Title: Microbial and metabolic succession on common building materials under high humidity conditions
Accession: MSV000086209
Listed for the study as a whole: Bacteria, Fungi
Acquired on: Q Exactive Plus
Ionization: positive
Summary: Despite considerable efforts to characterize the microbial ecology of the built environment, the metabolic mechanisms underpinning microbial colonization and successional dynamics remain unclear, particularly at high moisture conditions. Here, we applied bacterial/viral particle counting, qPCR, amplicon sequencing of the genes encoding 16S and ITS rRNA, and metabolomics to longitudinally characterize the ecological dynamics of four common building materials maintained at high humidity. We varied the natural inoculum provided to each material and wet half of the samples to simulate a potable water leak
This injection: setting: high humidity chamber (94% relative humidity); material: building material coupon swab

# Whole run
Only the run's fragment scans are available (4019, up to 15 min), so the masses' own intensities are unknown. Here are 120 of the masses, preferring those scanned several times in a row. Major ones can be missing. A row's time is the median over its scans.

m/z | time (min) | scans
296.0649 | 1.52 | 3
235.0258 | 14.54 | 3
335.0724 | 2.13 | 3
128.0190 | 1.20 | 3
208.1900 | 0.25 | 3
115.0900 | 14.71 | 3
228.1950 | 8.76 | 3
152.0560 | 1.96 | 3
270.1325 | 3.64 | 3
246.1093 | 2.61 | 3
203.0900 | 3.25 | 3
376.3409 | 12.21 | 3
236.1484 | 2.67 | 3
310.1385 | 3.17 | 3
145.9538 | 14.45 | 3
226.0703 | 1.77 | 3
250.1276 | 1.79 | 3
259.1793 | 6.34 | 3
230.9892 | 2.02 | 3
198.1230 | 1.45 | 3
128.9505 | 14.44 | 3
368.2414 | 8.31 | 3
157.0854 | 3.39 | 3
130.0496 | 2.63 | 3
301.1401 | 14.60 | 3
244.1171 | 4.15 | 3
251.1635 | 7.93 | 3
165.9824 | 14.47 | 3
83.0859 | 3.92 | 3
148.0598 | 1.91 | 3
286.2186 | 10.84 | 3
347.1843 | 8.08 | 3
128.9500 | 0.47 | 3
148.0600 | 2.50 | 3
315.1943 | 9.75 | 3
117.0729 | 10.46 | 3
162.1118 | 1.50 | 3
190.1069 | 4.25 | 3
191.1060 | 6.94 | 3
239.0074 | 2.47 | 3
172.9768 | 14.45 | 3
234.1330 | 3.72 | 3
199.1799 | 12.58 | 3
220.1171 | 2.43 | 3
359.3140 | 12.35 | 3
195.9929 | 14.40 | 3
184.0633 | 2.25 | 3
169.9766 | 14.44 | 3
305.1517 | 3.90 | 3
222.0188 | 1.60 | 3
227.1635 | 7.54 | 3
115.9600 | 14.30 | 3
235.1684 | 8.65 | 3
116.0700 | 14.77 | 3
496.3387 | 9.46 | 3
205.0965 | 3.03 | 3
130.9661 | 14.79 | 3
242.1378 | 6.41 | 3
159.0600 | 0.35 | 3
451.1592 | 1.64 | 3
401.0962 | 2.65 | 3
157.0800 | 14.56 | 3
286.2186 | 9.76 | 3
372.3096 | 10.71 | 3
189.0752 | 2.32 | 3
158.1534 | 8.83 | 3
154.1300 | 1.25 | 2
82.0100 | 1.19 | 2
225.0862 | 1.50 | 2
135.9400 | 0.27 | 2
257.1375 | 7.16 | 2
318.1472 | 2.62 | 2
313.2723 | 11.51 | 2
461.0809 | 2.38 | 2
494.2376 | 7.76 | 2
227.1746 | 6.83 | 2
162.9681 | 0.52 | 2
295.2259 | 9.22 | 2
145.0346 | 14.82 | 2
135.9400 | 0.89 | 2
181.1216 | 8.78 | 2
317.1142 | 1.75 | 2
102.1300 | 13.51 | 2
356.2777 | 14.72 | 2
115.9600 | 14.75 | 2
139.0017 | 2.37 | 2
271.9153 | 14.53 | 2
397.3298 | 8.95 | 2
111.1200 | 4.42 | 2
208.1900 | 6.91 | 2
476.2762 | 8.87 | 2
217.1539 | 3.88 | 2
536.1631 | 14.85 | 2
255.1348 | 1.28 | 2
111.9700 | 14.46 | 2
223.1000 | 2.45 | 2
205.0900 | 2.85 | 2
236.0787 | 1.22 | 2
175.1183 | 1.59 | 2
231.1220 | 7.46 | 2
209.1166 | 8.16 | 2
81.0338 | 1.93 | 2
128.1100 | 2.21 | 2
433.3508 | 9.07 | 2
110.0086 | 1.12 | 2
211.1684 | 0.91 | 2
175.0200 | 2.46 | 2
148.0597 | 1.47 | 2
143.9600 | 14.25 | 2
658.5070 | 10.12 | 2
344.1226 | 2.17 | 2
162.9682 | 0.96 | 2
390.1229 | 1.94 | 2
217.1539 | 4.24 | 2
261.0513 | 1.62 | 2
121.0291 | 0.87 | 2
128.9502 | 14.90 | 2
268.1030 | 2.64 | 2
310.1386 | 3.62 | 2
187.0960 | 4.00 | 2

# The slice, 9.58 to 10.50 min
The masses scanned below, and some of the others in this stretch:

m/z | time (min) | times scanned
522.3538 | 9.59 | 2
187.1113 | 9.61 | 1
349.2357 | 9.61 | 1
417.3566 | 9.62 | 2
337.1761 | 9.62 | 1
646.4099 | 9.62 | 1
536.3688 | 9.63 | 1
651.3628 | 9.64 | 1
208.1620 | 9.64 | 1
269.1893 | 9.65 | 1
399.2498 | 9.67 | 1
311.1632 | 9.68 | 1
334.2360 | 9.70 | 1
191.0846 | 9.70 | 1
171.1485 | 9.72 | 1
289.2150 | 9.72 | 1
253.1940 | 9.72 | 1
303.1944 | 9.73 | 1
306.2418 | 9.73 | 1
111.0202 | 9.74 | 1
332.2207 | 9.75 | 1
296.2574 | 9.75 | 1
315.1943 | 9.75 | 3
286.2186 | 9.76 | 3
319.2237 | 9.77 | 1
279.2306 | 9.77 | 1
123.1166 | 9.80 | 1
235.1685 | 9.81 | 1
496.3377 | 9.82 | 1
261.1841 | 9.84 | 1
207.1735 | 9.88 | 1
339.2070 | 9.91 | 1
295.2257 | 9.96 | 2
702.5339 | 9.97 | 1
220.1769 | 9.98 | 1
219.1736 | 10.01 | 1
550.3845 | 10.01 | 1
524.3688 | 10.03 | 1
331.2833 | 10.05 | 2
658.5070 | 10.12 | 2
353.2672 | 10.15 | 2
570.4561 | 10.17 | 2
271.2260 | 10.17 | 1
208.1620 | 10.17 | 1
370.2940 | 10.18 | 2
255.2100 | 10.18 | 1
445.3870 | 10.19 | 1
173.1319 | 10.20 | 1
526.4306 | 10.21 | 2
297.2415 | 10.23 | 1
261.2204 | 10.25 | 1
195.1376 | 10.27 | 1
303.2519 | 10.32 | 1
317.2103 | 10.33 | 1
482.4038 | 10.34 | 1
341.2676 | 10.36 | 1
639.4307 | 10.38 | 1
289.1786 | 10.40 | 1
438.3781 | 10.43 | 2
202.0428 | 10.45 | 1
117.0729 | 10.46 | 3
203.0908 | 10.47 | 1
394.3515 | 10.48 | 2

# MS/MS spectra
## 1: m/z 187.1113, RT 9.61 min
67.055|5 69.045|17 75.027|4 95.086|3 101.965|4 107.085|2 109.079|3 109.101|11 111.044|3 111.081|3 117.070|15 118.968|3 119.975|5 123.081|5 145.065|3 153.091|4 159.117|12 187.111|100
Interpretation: The ion is C13H15O+. May be an in-source fragment.

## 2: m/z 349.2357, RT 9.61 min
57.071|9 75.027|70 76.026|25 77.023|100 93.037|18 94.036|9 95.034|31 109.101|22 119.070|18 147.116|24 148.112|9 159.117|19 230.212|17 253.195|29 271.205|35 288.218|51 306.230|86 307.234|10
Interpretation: Tentative composition C21H33O4+. Another ion of the same compound would help confirm this. (p = 0.82).
Peaks: 271.205: C19H27O+ loss of C2H6O3; 253.195: C19H25+; 159.117: C12H15+; 147.116: C11H15+; 119.070: C5H11O3+; 109.101: C8H13+; 95.034: C2H7O4+; 77.023: C2H5O3+; 57.071: C4H9+

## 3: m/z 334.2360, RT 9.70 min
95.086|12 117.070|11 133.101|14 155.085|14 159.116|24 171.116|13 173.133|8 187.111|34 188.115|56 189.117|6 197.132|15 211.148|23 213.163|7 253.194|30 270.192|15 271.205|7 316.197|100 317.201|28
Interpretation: Likely formula C20H28O3 ([M+NH4]+, ion C20H32NO3+). Much of the strong signal is not assigned to this ion.

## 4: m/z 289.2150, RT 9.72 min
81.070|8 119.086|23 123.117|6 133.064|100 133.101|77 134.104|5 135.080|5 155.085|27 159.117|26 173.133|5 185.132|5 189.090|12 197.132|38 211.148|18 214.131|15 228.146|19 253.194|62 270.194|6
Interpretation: Likely formula C19H28O2 ([M+H]+, ion C19H29O2+). (p = 0.87).
Peaks: 253.194: C19H25+ loss of 2 H2O; 211.148: C16H19+; 189.090: C12H13O2+; 185.132: C14H17+; 173.133: C13H17+; 159.117: C12H15+; 155.085: C12H11+; 135.080: C9H11O+; 133.101: C10H13+; 133.064: C9H9O+; 123.117: C9H15+; 119.086: C9H11+; 81.070: C6H9+

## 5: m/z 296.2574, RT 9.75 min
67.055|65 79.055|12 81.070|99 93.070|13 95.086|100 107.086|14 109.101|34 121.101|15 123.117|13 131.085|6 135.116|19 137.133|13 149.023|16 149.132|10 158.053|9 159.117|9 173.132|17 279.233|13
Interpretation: The ion is C18H34NO2+. (p = 1.00).
Peaks: 279.233: C18H31O2+ loss of NH3; 159.117: C12H15+; 149.132: C11H17+; 137.133: C10H17+; 135.116: C10H15+; 131.085: C10H11+; 123.117: C9H15+; 121.101: C9H13+; 109.101: C8H13+; 107.086: C8H11+; 95.086: C7H11+; 93.070: C7H9+; 81.070: C6H9+; 79.055: C6H7+; 67.055: C5H7+

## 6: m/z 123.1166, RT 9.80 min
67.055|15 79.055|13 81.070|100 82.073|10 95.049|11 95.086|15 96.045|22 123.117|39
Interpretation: The ion is C9H15+. (p = 0.99).
Peaks: 123.117: precursor; 95.086: C7H11+ loss of C2H4; 81.070: C6H9+ loss of C3H6; 79.055: C6H7+ loss of C3H8; 67.055: C5H7+ loss of C4H8

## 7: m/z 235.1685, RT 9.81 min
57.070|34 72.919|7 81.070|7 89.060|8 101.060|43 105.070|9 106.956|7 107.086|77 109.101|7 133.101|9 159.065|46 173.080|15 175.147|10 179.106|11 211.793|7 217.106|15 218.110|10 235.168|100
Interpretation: Likely formula C15H22O2 ([M+H]+, ion C15H23O2+). (p = 0.97).
Peaks: 235.168: precursor; 179.106: C11H15O2+ loss of C4H8; 175.147: C13H19+ loss of C2H4O2; 133.101: C10H13+; 109.101: C8H13+; 107.086: C8H11+; 105.070: C8H9+; 101.060: C5H9O2+; 81.070: C6H9+; 57.070: C4H9+
Chance of each structure for C15H22O2 [M+H]+: 3,5-Ditert-butyl-4-hydroxybenzaldehyde, CC(C)(C)c1cc(C=O)cc(C(C)(C)C)c1O (30%); 3,5-Di-tert-butylsalicylaldehyde, CC(C)(C)c1cc(C=O)c(O)c(C(C)(C)C)c1 (7%); other (63%)

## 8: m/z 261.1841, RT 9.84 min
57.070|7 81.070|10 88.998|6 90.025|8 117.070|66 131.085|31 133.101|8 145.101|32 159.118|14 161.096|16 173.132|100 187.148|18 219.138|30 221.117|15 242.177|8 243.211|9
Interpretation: Likely formula C17H24O2 ([M+H]+, ion C17H25O2+). (p = 0.78).
Peaks: 219.138: C14H19O2+ loss of C3H6; 187.148: C14H19+ loss of C3H6O2; 173.132: C13H17+ loss of C4H8O2; 161.096: C11H13O+; 145.101: C11H13+; 133.101: C10H13+; 131.085: C10H11+; 117.070: C9H9+; 81.070: C6H9+; 57.070: C4H9+

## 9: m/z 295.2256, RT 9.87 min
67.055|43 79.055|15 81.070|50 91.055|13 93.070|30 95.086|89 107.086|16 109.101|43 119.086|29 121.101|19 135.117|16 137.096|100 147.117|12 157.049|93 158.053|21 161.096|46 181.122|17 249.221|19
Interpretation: The ion is C18H31O3+. (p = 1.00).
Peaks: 249.221: C17H29O+ loss of CH2O2; 181.122: C11H17O2+; 161.096: C11H13O+; 147.117: C11H15+; 137.096: C9H13O+; 135.117: C10H15+; 121.101: C9H13+; 119.086: C9H11+; 109.101: C8H13+; 107.086: C8H11+; 95.086: C7H11+; 93.070: C7H9+; 91.055: C7H7+; 81.070: C6H9+; 79.055: C6H7+; 67.055: C5H7+

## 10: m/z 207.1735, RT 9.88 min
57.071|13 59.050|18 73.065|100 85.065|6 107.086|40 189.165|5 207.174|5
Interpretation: The ion is C14H23O+. (p = 1.00).
Peaks: 207.174: precursor; 189.165: C14H21+ loss of H2O; 107.086: C8H11+; 85.065: C5H9O+; 73.065: C4H9O+; 59.050: C3H7O+; 57.071: C4H9+

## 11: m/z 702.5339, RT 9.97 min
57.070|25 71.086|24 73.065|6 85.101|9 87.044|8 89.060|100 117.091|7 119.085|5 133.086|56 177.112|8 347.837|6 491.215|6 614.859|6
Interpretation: Likely formula C35H72O12 ([M+NH4]+, ion C35H76NO12+). (p = 0.94).
Peaks: 177.112: C8H17O4+; 133.086: C6H13O3+; 119.085: C9H11+; 117.091: C6H13O2+; 89.060: C4H9O2+; 87.044: C4H7O2+; 85.101: C6H13+; 73.065: C4H9O+; 71.086: C5H11+; 57.070: C4H9+

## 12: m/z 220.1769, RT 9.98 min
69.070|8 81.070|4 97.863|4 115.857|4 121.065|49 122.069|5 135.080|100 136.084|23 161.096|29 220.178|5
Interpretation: The ion is C15H23O+. The selected precursor is its M+1 isotope peak. (p = 0.98)

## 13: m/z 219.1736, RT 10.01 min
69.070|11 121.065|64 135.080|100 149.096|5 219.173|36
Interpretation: The ion is C15H23O+. (p = 1.00).
Peaks: 219.173: precursor; 149.096: C10H13O+ loss of C5H10; 135.080: C9H11O+ loss of C6H12; 121.065: C8H9O+ loss of C7H14; 69.070: C5H9+

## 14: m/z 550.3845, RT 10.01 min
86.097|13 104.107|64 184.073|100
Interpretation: Lipid: LPC 20:1 (C28H56NO7P, [M+H]+).
Peaks: 184.073: C5H15NO4P+; 104.107: C5H14NO+; 86.097: C5H12N+

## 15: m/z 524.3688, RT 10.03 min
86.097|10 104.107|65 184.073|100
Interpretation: Fragments are those of a lysophosphatidylcholine. Mass fits LPC 18:0, C26H54NO7P, as [M+H]+.
Peaks: 184.073: C5H15NO4P+; 104.107: C5H14NO+; 86.097: C5H12N+

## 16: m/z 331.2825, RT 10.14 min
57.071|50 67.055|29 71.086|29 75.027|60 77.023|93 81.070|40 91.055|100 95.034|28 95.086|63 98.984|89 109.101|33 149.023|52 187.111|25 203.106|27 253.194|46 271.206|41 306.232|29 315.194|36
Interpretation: Likely formula C19H38O4 ([M+H]+, ion C19H39O4+). (p = 0.95).
Peaks: 109.101: C8H13+; 95.086: C7H11+; 95.034: C2H7O4+; 91.055: C7H7+; 81.070: C6H9+; 77.023: C2H5O3+; 71.086: C5H11+; 67.055: C5H7+; 57.071: C4H9+

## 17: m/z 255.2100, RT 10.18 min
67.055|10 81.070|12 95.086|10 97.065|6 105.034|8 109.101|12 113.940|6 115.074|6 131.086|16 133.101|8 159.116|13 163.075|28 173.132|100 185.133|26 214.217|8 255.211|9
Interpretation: The ion is C19H27+. (p = 0.99).
Peaks: 255.211: precursor; 185.133: C14H17+ loss of C5H10; 173.132: C13H17+ loss of C6H10; 159.116: C12H15+ loss of C7H12; 133.101: C10H13+; 131.086: C10H11+; 109.101: C8H13+; 95.086: C7H11+; 81.070: C6H9+; 67.055: C5H7+

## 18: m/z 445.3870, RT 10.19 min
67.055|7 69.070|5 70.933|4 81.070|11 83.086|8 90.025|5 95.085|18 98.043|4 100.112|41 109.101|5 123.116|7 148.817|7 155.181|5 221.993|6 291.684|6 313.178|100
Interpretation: The ion is C26H53O5+. A better scan would help confirm this. Much of the strong signal is not assigned to this ion.

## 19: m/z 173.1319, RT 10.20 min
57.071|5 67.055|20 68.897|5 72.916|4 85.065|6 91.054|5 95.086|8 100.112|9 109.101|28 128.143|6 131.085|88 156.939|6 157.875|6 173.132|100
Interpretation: The ion is C13H17+. (p = 0.98).
Peaks: 173.132: precursor; 131.085: C10H11+ loss of C3H6; 109.101: C8H13+ loss of C5H4; 95.086: C7H11+ loss of C6H6; 91.054: C7H7+ loss of C6H10; 67.055: C5H7+; 57.071: C4H9+

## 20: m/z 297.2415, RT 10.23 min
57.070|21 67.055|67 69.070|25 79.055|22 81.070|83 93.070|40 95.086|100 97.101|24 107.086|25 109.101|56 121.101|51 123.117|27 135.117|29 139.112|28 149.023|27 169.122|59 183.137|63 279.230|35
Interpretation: The ion is C18H33O3+. (p = 1.00).
Peaks: 183.137: C11H19O2+; 169.122: C10H17O2+; 139.112: C9H15O+; 135.117: C10H15+; 123.117: C9H15+; 121.101: C9H13+; 109.101: C8H13+; 107.086: C8H11+; 97.101: C7H13+; 95.086: C7H11+; 93.070: C7H9+; 81.070: C6H9+; 79.055: C6H7+; 69.070: C5H9+; 67.055: C5H7+; 57.070: C4H9+

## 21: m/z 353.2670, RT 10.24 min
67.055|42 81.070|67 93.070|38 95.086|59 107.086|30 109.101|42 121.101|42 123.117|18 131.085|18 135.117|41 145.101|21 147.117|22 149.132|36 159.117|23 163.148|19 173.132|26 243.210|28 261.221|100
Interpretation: [M+H]+ of MG 18:3, C21H36O4. (p = 0.93).
Peaks: 261.221: C18H29O+ loss of C3H8O3; 243.210: C18H27+; 173.132: C13H17+; 163.148: C12H19+; 159.117: C12H15+; 149.132: C11H17+; 147.117: C11H15+; 145.101: C11H13+; 135.117: C10H15+; 131.085: C10H11+; 123.117: C9H15+; 121.101: C9H13+; 109.101: C8H13+; 107.086: C8H11+; 95.086: C7H11+; 93.070: C7H9+; 81.070: C6H9+; 67.055: C5H7+

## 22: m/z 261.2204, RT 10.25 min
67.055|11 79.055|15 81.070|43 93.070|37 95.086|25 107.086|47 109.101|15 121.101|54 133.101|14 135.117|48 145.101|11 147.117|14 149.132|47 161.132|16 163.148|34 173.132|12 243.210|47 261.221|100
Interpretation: The ion is C18H29O+. (p = 1.00).
Peaks: 261.221: precursor; 243.210: C18H27+ loss of H2O; 173.132: C13H17+ loss of C5H12O; 163.148: C12H19+ loss of C6H10O; 161.132: C12H17+; 149.132: C11H17+; 147.117: C11H15+; 145.101: C11H13+; 135.117: C10H15+; 133.101: C10H13+; 121.101: C9H13+; 109.101: C8H13+; 107.086: C8H11+; 95.086: C7H11+; 93.070: C7H9+; 81.070: C6H9+; 79.055: C6H7+; 67.055: C5H7+

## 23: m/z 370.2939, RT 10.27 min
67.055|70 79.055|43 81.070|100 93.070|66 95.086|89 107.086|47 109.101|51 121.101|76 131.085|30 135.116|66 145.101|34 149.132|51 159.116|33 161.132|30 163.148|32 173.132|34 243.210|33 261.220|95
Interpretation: Appears at about the same time as scan 21, and together they fit one molecule, C21H36O4, as [M+H]+ there and [M+NH4]+ here. C21H36O4, [M+NH4]+: MG 18:3 or an isomer (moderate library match).
Peaks: 261.220: C18H29O+; 243.210: C18H27+; 173.132: C13H17+; 163.148: C12H19+; 161.132: C12H17+; 159.116: C12H15+; 149.132: C11H17+; 145.101: C11H13+; 135.116: C10H15+; 131.085: C10H11+; 121.101: C9H13+; 109.101: C8H13+; 107.086: C8H11+; 95.086: C7H11+; 93.070: C7H9+; 81.070: C6H9+; 79.055: C6H7+

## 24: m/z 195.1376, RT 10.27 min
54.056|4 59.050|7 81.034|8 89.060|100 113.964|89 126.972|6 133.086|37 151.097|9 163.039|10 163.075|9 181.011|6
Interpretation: Tentative composition C12H19O2+. The call may need more than this one scan. Much of the strong signal is not assigned to this ion.

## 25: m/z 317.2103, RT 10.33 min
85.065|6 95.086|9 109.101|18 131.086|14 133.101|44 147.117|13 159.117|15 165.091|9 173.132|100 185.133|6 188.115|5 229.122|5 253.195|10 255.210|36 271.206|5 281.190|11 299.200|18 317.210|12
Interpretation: The ion is C20H29O3+. (p = 1.00).
Peaks: 317.210: precursor; 299.200: C20H27O2+ loss of H2O; 281.190: C20H25O+ loss of 2 H2O; 271.206: C19H27O+ loss of CH2O2; 255.210: C19H27+ loss of CH2O3; 253.195: C19H25+ loss of CH2O2 + H2O; 229.122: C15H17O2+ loss of C5H12O; 185.133: C14H17+; 173.132: C13H17+; 165.091: C10H13O2+; 159.117: C12H15+; 147.117: C11H15+; 133.101: C10H13+; 131.086: C10H11+; 109.101: C8H13+; 95.086: C7H11+; 85.065: C5H9O+

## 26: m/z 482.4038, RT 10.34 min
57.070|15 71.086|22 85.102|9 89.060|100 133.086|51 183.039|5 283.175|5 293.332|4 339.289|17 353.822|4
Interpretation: Likely formula C25H52O7 ([M+NH4]+, ion C25H56NO7+). (p = 0.95). Class: Organooxygen compounds.
Peaks: 283.175: C12H27O7+; 85.102: C6H13+; 71.086: C5H11+; 57.070: C4H9+

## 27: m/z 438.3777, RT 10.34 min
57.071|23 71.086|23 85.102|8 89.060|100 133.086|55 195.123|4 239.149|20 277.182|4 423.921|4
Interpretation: Likely formula C23H48O6 ([M+NH4]+, ion C23H52NO6+). (p = 0.96).
Peaks: 239.149: C10H23O6+; 195.123: C8H19O5+; 85.102: C6H13+; 71.086: C5H11+; 57.071: C4H9+

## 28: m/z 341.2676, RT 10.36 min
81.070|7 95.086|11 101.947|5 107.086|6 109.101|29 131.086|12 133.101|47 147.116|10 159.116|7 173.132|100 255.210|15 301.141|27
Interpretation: Likely formula C20H36O4 ([M+H]+, ion C20H37O4+). (p = 0.86).
Peaks: 255.210: C19H27+; 173.132: C13H17+; 159.116: C12H15+; 147.116: C11H15+; 133.101: C10H13+; 131.086: C10H11+; 109.101: C8H13+; 107.086: C8H11+; 95.086: C7H11+; 81.070: C6H9+
Chance of each structure for C20H36O4 [M+H]+: 4-[bis(4-hydroxycyclohexyl)methyl]-2-methoxycyclohexan-1-ol, COC1CC(C(C2CCC(O)CC2)C2CCC(O)CC2)CCC1O (7%); CCCCCC(O)C=CC1CCC(O)C1CCC(C)CC(=O)OC (6%); Prostaglandin F2.alpha. Alcohol, CCCCCC(O)C=CC1C(O)CC(O)C1CC=CCCCCO (5%); other (82%)

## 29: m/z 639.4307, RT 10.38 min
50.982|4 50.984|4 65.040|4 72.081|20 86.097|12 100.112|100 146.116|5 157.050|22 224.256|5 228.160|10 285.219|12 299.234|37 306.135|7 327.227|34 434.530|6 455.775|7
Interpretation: Likely formula C33H58N4O8 ([M+H]+, ion C33H59N4O8+). A better scan would help confirm this. (p = 0.90).
Peaks: 327.227: C17H31N2O4+; 306.135: C16H20NO5+; 299.234: C16H31N2O3+; 285.219: C18H27N3+•; 228.160: C12H22NO3+; 100.112: C6H14N+; 86.097: C5H12N+; 72.081: C4H10N+

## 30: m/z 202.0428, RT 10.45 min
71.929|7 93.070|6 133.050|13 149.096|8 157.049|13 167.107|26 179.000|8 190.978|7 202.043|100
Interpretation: Not annotated.

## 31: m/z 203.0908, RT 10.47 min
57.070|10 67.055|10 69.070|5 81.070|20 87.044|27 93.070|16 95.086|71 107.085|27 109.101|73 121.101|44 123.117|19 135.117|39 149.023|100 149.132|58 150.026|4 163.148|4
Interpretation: Low-mass fragments fit 95.086 C7H11+, 93.070 C7H9+, 87.044 C4H7O2+, 81.070 C6H9+, 67.055 C5H7+, 57.070 C4H9+.

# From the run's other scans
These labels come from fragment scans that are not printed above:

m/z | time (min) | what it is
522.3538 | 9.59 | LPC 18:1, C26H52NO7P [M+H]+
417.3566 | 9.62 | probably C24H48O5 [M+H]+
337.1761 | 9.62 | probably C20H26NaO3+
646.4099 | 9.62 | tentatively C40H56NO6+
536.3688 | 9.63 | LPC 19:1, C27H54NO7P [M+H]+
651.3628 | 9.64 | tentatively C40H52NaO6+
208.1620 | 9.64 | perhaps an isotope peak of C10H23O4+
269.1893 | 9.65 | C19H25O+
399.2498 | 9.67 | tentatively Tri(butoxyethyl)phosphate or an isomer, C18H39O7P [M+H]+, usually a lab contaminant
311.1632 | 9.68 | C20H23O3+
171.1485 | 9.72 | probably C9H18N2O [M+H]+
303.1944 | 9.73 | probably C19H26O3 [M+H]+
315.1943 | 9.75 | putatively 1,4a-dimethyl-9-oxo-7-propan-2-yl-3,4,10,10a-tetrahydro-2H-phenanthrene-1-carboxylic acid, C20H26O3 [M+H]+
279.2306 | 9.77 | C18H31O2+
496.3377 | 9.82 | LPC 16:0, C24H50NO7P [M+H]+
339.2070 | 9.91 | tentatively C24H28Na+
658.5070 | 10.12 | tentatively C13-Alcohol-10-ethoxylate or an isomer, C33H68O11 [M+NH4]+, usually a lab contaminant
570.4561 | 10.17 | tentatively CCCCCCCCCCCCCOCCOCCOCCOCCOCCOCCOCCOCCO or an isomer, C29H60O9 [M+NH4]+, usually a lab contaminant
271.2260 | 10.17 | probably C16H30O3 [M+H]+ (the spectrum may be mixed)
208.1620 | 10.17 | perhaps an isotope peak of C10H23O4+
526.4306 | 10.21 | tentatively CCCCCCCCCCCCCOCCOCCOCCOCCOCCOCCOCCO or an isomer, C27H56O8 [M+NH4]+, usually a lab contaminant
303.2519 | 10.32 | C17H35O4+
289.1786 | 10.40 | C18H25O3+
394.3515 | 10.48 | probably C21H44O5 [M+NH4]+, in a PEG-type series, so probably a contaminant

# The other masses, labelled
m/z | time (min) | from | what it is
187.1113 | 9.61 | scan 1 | probably C13H15O+
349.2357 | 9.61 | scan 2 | tentatively C21H33O4+
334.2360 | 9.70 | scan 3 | probably C20H28O3 [M+NH4]+ (the spectrum may be mixed)
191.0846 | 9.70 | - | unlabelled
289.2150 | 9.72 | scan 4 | probably C19H28O2 [M+H]+
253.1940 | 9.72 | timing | probably [M+H-2H2O]+ of the molecule that gives 289.2150 (C19H28O2)
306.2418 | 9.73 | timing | probably [M+NH4]+ of the molecule that gives 289.2150 (C19H28O2)
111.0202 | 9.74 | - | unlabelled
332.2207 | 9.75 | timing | probably [M+NH4]+ of the molecule that gives 315.1943 (C20H26O3)
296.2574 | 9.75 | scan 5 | C18H34NO2+
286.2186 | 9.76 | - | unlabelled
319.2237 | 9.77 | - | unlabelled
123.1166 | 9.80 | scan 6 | C9H15+
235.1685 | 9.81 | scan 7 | probably C15H22O2 [M+H]+
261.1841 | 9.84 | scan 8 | probably C17H24O2 [M+H]+
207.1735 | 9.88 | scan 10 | C14H23O+
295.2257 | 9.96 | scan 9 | C18H31O3+
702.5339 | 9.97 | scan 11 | probably C35H72O12 [M+NH4]+
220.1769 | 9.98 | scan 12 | perhaps an isotope peak of C15H23O+
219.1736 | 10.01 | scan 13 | C15H23O+
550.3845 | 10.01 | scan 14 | LPC 20:1, C28H56NO7P [M+H]+
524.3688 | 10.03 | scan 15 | LPC 18:0, C26H54NO7P [M+H]+
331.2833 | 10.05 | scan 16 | probably C19H38O4 [M+H]+
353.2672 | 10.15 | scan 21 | MG 18:3, C21H36O4 [M+H]+
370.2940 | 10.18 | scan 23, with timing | probably [M+NH4]+ of the molecule that gives 353.2672 (MG 18:3)
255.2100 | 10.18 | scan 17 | C19H27+
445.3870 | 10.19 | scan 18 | probably C26H53O5+ (the spectrum may be mixed)
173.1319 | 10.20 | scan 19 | C13H17+
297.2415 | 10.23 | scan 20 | C18H33O3+
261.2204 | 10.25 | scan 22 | C18H29O+
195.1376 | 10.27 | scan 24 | tentatively C12H19O2+ (the spectrum may be mixed)
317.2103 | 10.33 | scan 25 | C20H29O3+
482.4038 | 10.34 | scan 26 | probably C25H52O7 [M+NH4]+, in a PEG-type series, so probably a contaminant
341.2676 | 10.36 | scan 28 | probably C20H36O4 [M+H]+
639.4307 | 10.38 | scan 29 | probably C33H58N4O8 [M+H]+
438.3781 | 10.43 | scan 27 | probably C23H48O6 [M+NH4]+, in a PEG-type series, so probably a contaminant
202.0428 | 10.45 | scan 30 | unlabelled
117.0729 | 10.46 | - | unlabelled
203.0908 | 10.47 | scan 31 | unlabelled

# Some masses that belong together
- At 9.72 min, 3 masses probably come from one molecule, C19H28O2: 289.2150 [M+H]+, 306.2418 [M+NH4]+ and 253.1940 [M+H-2H2O]+.
- At 9.75 min, 2 masses probably come from one molecule, putatively 1,4a-dimethyl-9-oxo-7-propan-2-yl-3,4,10,10a-tetrahydro-2H-phenanthrene-1-carboxylic acid (C20H26O3): 315.1943 [M+H]+ and 332.2207 [M+NH4]+.
- At 10.15 min, 2 masses probably come from one molecule, MG 18:3 (C21H36O4): 353.2672 [M+H]+ and 370.2940 [M+NH4]+.